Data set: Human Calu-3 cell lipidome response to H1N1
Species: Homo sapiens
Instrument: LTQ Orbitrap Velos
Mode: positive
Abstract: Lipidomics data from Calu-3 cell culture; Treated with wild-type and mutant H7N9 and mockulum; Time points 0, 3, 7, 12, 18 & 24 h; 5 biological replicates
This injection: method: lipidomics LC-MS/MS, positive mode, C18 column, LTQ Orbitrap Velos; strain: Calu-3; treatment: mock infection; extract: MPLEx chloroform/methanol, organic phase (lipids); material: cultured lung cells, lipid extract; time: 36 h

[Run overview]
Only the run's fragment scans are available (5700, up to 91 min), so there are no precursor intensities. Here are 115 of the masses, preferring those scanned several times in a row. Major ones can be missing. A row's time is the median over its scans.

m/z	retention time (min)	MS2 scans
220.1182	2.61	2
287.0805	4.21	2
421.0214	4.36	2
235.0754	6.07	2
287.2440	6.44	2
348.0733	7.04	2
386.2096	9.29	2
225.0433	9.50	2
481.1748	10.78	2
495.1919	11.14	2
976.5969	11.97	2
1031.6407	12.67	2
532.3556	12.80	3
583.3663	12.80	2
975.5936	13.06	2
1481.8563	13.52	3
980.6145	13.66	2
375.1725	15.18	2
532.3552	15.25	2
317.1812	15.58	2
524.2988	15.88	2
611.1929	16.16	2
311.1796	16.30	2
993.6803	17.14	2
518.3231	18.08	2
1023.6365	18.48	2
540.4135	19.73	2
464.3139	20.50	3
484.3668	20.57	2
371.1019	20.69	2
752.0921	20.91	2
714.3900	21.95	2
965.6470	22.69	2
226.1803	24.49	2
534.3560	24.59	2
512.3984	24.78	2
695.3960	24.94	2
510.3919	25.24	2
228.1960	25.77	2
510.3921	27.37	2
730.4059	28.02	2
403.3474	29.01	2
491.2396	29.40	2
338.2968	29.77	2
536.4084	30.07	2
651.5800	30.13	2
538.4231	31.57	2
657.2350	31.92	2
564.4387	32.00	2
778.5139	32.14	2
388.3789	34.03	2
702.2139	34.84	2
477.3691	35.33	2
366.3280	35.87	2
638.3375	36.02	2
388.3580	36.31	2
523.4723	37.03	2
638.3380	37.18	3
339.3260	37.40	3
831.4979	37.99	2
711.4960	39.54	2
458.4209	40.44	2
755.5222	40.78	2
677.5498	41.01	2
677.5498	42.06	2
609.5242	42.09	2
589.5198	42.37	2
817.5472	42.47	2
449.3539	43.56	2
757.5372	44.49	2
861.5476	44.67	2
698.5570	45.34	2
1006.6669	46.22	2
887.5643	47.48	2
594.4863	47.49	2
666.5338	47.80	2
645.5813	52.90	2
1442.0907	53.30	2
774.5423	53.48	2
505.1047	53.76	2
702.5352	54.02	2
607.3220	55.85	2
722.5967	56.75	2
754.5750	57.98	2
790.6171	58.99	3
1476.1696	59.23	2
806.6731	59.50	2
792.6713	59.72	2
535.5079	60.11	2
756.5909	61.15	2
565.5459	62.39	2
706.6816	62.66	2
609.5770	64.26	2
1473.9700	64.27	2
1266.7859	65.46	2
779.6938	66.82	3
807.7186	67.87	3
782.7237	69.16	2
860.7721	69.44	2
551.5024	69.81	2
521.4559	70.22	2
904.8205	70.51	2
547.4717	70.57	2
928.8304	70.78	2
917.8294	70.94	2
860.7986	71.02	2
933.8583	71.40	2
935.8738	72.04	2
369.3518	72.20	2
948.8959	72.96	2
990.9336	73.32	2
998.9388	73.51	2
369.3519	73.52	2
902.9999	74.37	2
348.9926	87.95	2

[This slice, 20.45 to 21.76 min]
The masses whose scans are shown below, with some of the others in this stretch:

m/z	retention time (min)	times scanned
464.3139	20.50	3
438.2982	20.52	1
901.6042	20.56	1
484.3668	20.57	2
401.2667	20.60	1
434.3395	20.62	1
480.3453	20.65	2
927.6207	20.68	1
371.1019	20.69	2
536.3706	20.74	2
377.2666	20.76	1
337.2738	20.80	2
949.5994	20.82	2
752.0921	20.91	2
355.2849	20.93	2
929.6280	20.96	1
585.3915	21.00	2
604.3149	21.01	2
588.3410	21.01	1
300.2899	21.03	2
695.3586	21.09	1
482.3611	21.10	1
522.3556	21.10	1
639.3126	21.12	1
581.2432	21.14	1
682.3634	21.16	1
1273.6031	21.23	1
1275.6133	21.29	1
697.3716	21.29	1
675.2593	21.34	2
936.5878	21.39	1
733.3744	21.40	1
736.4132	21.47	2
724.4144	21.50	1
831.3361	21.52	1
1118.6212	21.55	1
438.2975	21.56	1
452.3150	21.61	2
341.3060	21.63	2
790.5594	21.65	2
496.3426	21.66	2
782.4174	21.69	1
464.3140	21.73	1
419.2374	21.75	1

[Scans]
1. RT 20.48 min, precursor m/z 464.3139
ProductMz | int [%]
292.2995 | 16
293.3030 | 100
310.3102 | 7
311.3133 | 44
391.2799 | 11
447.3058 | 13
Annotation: Composition C23H47NO6P+; not identified further.

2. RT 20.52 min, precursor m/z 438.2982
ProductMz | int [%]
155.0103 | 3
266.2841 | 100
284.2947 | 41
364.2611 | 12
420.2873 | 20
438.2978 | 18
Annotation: C21H44NO6P, seen as [M+H]+: LPE O-16:1.
Fragment ions:
  438.2978 C21H45NO6P+ (precursor)
  420.2873 C21H43NO5P+
  364.2611 C18H39NO4P+
  284.2947 C18H38NO+
  266.2841 C18H36N+
  155.0103 C3H8O5P+

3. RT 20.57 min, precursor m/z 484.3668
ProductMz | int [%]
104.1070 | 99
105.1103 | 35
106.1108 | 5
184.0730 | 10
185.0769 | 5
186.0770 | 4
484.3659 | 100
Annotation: Likely the lipid LPC O-16:0 (C24H52NO6P, [M+H]+). What was isolated is the M+2 isotope of that ion. Confidence 0.82.

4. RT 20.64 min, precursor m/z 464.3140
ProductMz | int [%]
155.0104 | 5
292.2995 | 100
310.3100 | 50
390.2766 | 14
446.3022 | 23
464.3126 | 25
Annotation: Lipid LPE O-18:2 (C23H46NO6P, [M+H]+); chains and positions are not fixed. Confidence 0.95.
Fragment ions:
  464.3126 C23H47NO6P+ (precursor)
  446.3022 C23H45NO5P+
  390.2766 C20H41NO4P+
  310.3100 C20H40NO+
  292.2995 C20H38N+
  155.0104 C3H8O5P+

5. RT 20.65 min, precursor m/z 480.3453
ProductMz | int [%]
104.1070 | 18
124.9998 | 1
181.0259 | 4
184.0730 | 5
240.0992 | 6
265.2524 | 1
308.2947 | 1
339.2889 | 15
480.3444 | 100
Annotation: C24H51NO6P+; most likely C24H50NO6P as [M+H]+. No structure assigned. Confidence 0.93. Likely class: Glycerophospholipids.
Fragment ions:
  480.3444 C24H51NO6P+ (precursor)
  339.2889 C21H39O3+
  308.2947 C20H38NO+
  240.0992 C8H19NO5P+
  184.0730 C5H15NO4P+
  181.0259 C5H10O5P+
  124.9998 C2H6O4P+
  104.1070 C5H14NO+

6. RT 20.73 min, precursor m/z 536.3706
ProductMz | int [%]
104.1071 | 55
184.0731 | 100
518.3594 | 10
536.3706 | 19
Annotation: lysophosphatidylcholine; LPC 19:1; C27H54NO7P; [M+H]+.
Fragment ions:
  536.3706 C27H55NO7P+ (precursor)
  518.3594 C27H53NO6P+
  184.0731 C5H15NO4P+
  104.1071 C5H14NO+

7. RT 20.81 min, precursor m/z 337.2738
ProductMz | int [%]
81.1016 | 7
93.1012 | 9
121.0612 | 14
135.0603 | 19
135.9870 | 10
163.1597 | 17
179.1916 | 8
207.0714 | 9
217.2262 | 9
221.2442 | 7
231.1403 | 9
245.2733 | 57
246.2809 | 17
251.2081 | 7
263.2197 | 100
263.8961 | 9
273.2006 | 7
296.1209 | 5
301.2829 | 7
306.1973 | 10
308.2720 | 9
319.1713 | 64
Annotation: Composition C21H37O3+; not identified further. This scan alone may not settle the call. Some main peaks are unassigned, so the spectrum may be mixed.

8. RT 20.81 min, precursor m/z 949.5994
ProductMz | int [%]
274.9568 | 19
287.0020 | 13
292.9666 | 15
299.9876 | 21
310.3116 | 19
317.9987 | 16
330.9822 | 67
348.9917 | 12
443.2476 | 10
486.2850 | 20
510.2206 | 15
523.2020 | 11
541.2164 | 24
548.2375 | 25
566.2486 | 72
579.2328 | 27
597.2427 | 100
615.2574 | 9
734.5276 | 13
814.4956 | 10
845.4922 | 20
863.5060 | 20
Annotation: Tentative composition C46H92N2NaO12P2+. Another ion of the same compound would help confirm this. Confidence 0.54.
Fragment ions:
  310.3116 C20H40NO+

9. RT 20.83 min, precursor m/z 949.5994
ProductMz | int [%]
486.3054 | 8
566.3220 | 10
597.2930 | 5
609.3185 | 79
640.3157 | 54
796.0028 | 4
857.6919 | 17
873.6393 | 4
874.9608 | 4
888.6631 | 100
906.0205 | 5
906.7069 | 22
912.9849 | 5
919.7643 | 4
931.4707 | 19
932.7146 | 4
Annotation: Tentative composition C46H92N2NaO12P2+. Another ion of the same compound would help confirm this.

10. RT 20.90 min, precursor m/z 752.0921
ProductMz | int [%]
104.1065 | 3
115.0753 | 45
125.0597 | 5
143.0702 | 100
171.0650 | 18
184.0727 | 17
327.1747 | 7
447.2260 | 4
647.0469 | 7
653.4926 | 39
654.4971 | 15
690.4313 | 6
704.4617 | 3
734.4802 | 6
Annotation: By mass alone: 143.0702 C7H11O3+, 115.0753 C6H11O2+.

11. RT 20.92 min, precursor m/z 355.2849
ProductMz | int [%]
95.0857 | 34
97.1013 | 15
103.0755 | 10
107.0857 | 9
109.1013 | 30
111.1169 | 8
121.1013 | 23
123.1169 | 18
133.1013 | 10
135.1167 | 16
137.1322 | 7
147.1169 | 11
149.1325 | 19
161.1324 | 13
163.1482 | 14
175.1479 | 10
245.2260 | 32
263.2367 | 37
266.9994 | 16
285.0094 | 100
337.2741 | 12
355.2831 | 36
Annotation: Composition C21H39O4+; not identified further. Confidence 0.97.
Fragment ions:
  355.2831 C21H39O4+ (precursor)
  337.2741 C21H37O3+
  263.2367 C18H31O+
  245.2260 C18H29+
  175.1479 C13H19+
  163.1482 C12H19+
  161.1324 C12H17+
  149.1325 C11H17+
  147.1169 C11H15+
  137.1322 C10H17+
  135.1167 C10H15+
  133.1013 C10H13+
  123.1169 C9H15+
  121.1013 C9H13+
  111.1169 C8H15+
  109.1013 C8H13+
  107.0857 C8H11+
  103.0755 C5H11O2+
  97.1013 C7H13+
  95.0857 C7H11+

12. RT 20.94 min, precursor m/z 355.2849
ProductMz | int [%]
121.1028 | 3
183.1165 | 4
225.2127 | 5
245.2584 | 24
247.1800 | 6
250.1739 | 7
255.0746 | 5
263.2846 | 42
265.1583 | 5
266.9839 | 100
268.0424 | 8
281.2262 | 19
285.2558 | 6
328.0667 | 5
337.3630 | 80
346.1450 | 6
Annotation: Composition C21H39O4+; not identified further. This scan alone may not settle the call. Some main peaks are unassigned, so the spectrum may be mixed.

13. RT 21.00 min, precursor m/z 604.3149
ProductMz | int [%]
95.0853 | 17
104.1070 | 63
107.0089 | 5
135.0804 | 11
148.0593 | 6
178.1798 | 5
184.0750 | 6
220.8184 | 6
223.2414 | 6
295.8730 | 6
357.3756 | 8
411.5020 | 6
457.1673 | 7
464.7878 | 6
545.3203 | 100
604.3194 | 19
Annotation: By mass alone: 135.0804 C9H11O+, 104.1070 C5H14NO+, 95.0853 C7H11+. Commonly read as 104.1070 (choline), though other structures fit.

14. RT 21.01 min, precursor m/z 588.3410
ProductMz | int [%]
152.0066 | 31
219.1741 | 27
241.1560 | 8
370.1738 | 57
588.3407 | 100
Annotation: [M+Na]+ of C33H47N3O5, probably CC(C)(C)c1cc(Cn2c(=O)[nH]c(=O)n(Cc3cc(C(C)(C)C)c(O)c(C(C)(C)C)c3)c2=O)cc(C(C)(C)C)c1O. Confidence 0.75. Likely class: Benzene and substituted derivatives.
Candidates for C33H47N3O5 [M+Na]+, with the chance of each:
  75% CC(C)(C)c1cc(Cn2c(=O)[nH]c(=O)n(Cc3cc(C(C)(C)C)c(O)c(C(C)(C)C)c3)c2=O)cc(C(C)(C)C)c1O
  25% none of these
Fragment ions:
  588.3407 C33H47N3NaO5+ (precursor)
  370.1738 C18H25N3NaO4+
  241.1560 C15H22NaO+
  219.1741 C15H23O+ from *Cc1cc(C(C)(C)C)c(O)c(C(C)(C)C)c1
  152.0066 C3H3N3NaO3+

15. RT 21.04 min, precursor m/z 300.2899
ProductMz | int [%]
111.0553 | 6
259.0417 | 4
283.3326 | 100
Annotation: Composition C18H38NO2+; not identified further. Some main peaks are unassigned, so the spectrum may be mixed.

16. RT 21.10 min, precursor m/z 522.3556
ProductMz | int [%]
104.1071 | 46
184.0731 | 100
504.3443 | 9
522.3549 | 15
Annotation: lysophosphatidylcholine; LPC 18:1; C26H52NO7P; [M+H]+. Double-bond position and branching are not determined.
Fragment ions:
  522.3549 C26H53NO7P+ (precursor)
  504.3443 C26H51NO6P+
  184.0731 C5H15NO4P+
  104.1071 C5H14NO+

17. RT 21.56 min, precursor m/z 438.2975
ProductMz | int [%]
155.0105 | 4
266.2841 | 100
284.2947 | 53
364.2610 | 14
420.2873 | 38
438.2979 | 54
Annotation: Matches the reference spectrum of LPE O-16:1: C21H44NO6P, ion [M+H]+.
Fragment ions:
  438.2979 C21H45NO6P+ (precursor)
  420.2873 C21H43NO5P+
  364.2610 C18H39NO4P+
  284.2947 C18H38NO+
  266.2841 C18H36N+
  155.0105 C3H8O5P+

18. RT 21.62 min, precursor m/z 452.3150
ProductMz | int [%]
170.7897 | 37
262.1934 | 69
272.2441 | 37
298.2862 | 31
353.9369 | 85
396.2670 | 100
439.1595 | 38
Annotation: Composition C22H47NO6P+; not identified further. This scan alone may not settle the call.

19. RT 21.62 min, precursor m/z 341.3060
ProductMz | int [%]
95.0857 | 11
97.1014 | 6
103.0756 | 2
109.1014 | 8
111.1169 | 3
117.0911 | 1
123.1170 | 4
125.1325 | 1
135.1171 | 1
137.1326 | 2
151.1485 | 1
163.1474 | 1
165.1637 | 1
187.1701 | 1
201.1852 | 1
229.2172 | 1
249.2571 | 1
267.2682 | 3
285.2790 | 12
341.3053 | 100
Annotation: Likely the lipid MG 18:0 (C21H42O4, [M+H-H2O]+). Confidence 0.83.
Fragment ions:
  341.3053 C21H41O3+ (precursor)
  285.2790 C18H37O2+
  267.2682 C18H35O+
  249.2571 C18H33+
  229.2172 C14H29O2+
  201.1852 C12H25O2+
  187.1701 C11H23O2+
  165.1637 C12H21+
  163.1474 C12H19+
  151.1485 C11H19+
  137.1326 C10H17+
  135.1171 C10H15+
  125.1325 C9H17+
  123.1170 C9H15+
  117.0911 C6H13O2+
  111.1169 C8H15+
  109.1014 C8H13+
  103.0756 C5H11O2+
  97.1014 C7H13+
  95.0857 C7H11+

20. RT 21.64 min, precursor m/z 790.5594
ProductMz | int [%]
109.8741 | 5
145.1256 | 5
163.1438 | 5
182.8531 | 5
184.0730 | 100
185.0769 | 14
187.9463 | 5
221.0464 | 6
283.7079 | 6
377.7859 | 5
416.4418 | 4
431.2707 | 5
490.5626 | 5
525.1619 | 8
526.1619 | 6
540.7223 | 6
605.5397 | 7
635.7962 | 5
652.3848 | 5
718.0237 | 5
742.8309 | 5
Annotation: Composition C42H81NO10P+; not identified further. Confidence 0.92. Likely class: Glycerophospholipids.
Fragment ions:
  431.2707 C26H40O3P+
  184.0730 C5H15NO4P+

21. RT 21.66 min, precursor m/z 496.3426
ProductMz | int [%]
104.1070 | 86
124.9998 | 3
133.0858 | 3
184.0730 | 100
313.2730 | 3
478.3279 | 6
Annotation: lysophosphatidylcholine; LPC 16:0; C24H50NO7P; [M+H]+.
Fragment ions:
  478.3279 C24H49NO6P+
  184.0730 C5H15NO4P+
  104.1070 C5H14NO+

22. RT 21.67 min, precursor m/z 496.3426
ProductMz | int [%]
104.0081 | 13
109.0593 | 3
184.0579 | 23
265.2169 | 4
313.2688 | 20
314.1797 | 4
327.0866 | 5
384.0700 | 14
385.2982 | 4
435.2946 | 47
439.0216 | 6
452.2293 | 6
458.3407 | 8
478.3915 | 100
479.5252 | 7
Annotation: Composition C24H51NO7P+; not identified further. This scan alone may not settle the call.

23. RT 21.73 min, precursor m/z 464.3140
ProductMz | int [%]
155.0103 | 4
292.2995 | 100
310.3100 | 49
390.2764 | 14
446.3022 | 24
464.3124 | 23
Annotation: Lipid LPE O-18:2 (C23H46NO6P, [M+H]+); chains and positions are not fixed. Confidence 0.95.
Fragment ions:
  464.3124 C23H47NO6P+ (precursor)
  446.3022 C23H45NO5P+
  390.2764 C20H41NO4P+
  310.3100 C20H40NO+
  292.2995 C20H38N+
  155.0103 C3H8O5P+

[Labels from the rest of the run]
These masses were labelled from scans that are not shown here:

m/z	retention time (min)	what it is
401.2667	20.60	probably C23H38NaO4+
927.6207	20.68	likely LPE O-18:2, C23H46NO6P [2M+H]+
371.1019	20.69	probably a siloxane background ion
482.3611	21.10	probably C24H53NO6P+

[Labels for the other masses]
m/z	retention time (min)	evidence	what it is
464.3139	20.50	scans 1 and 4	LPE O-18:2, C23H46NO6P [M+H]+
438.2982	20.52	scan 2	putatively LPE O-16:1, C21H44NO6P [M+H]+
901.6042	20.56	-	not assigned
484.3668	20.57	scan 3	perhaps an isotope peak of C24H53NO6P+
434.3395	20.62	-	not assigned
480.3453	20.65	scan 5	probably C24H50NO6P [M+H]+
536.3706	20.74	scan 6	LPC 19:1, C27H54NO7P [M+H]+
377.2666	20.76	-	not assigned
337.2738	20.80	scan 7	probably C21H37O3+ (the spectrum may be mixed)
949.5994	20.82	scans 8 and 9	tentatively C46H92N2NaO12P2+
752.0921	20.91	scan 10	not assigned
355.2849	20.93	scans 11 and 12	C21H39O4+
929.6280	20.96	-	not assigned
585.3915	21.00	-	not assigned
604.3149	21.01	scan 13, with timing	probably [M+K]+ of the molecule that gives 588.3410 (C33H47N3O5), usually a lab contaminant
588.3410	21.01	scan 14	likely CC(C)(C)c1cc(Cn2c(=O)[nH]c(=O)n(Cc3cc(C(C)(C)C)c(O)c(C(C)(C)C)c3)c2=O)cc(C(C)(C)C)c1O, C33H47N3O5 [M+Na]+, usually a lab contaminant
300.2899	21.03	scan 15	probably C18H38NO2+ (the spectrum may be mixed)
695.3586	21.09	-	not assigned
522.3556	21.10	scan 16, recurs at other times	LPC 18:1, C26H52NO7P [M+H]+ (perhaps background, or a peak's tail)
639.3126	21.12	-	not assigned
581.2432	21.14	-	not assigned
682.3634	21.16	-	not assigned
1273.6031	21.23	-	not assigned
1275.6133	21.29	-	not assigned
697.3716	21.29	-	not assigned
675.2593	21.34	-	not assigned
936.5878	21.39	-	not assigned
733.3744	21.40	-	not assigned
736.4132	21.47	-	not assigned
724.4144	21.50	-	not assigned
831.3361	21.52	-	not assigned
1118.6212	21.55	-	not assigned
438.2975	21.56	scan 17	putatively LPE O-16:1, C21H44NO6P [M+H]+
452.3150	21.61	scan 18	probably C22H47NO6P+
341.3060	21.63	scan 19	likely MG 18:0, C21H42O4 [M+H-H2O]+
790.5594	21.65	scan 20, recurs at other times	C42H81NO10P+ (perhaps background, or a peak's tail)
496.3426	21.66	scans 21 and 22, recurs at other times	LPC 16:0, C24H50NO7P [M+H]+ (perhaps background, or a peak's tail)
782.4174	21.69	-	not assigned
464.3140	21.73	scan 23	LPE O-18:2, C23H46NO6P [M+H]+
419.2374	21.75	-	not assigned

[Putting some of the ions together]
- At 21.01 min, 2 masses probably come from one molecule, likely CC(C)(C)c1cc(Cn2c(=O)[nH]c(=O)n(Cc3cc(C(C)(C)C)c(O)c(C(C)(C)C)c3)c2=O)cc(C(C)(C)C)c1O (C33H47N3O5), usually a lab contaminant: 588.3410 [M+Na]+ and 604.3149 [M+K]+.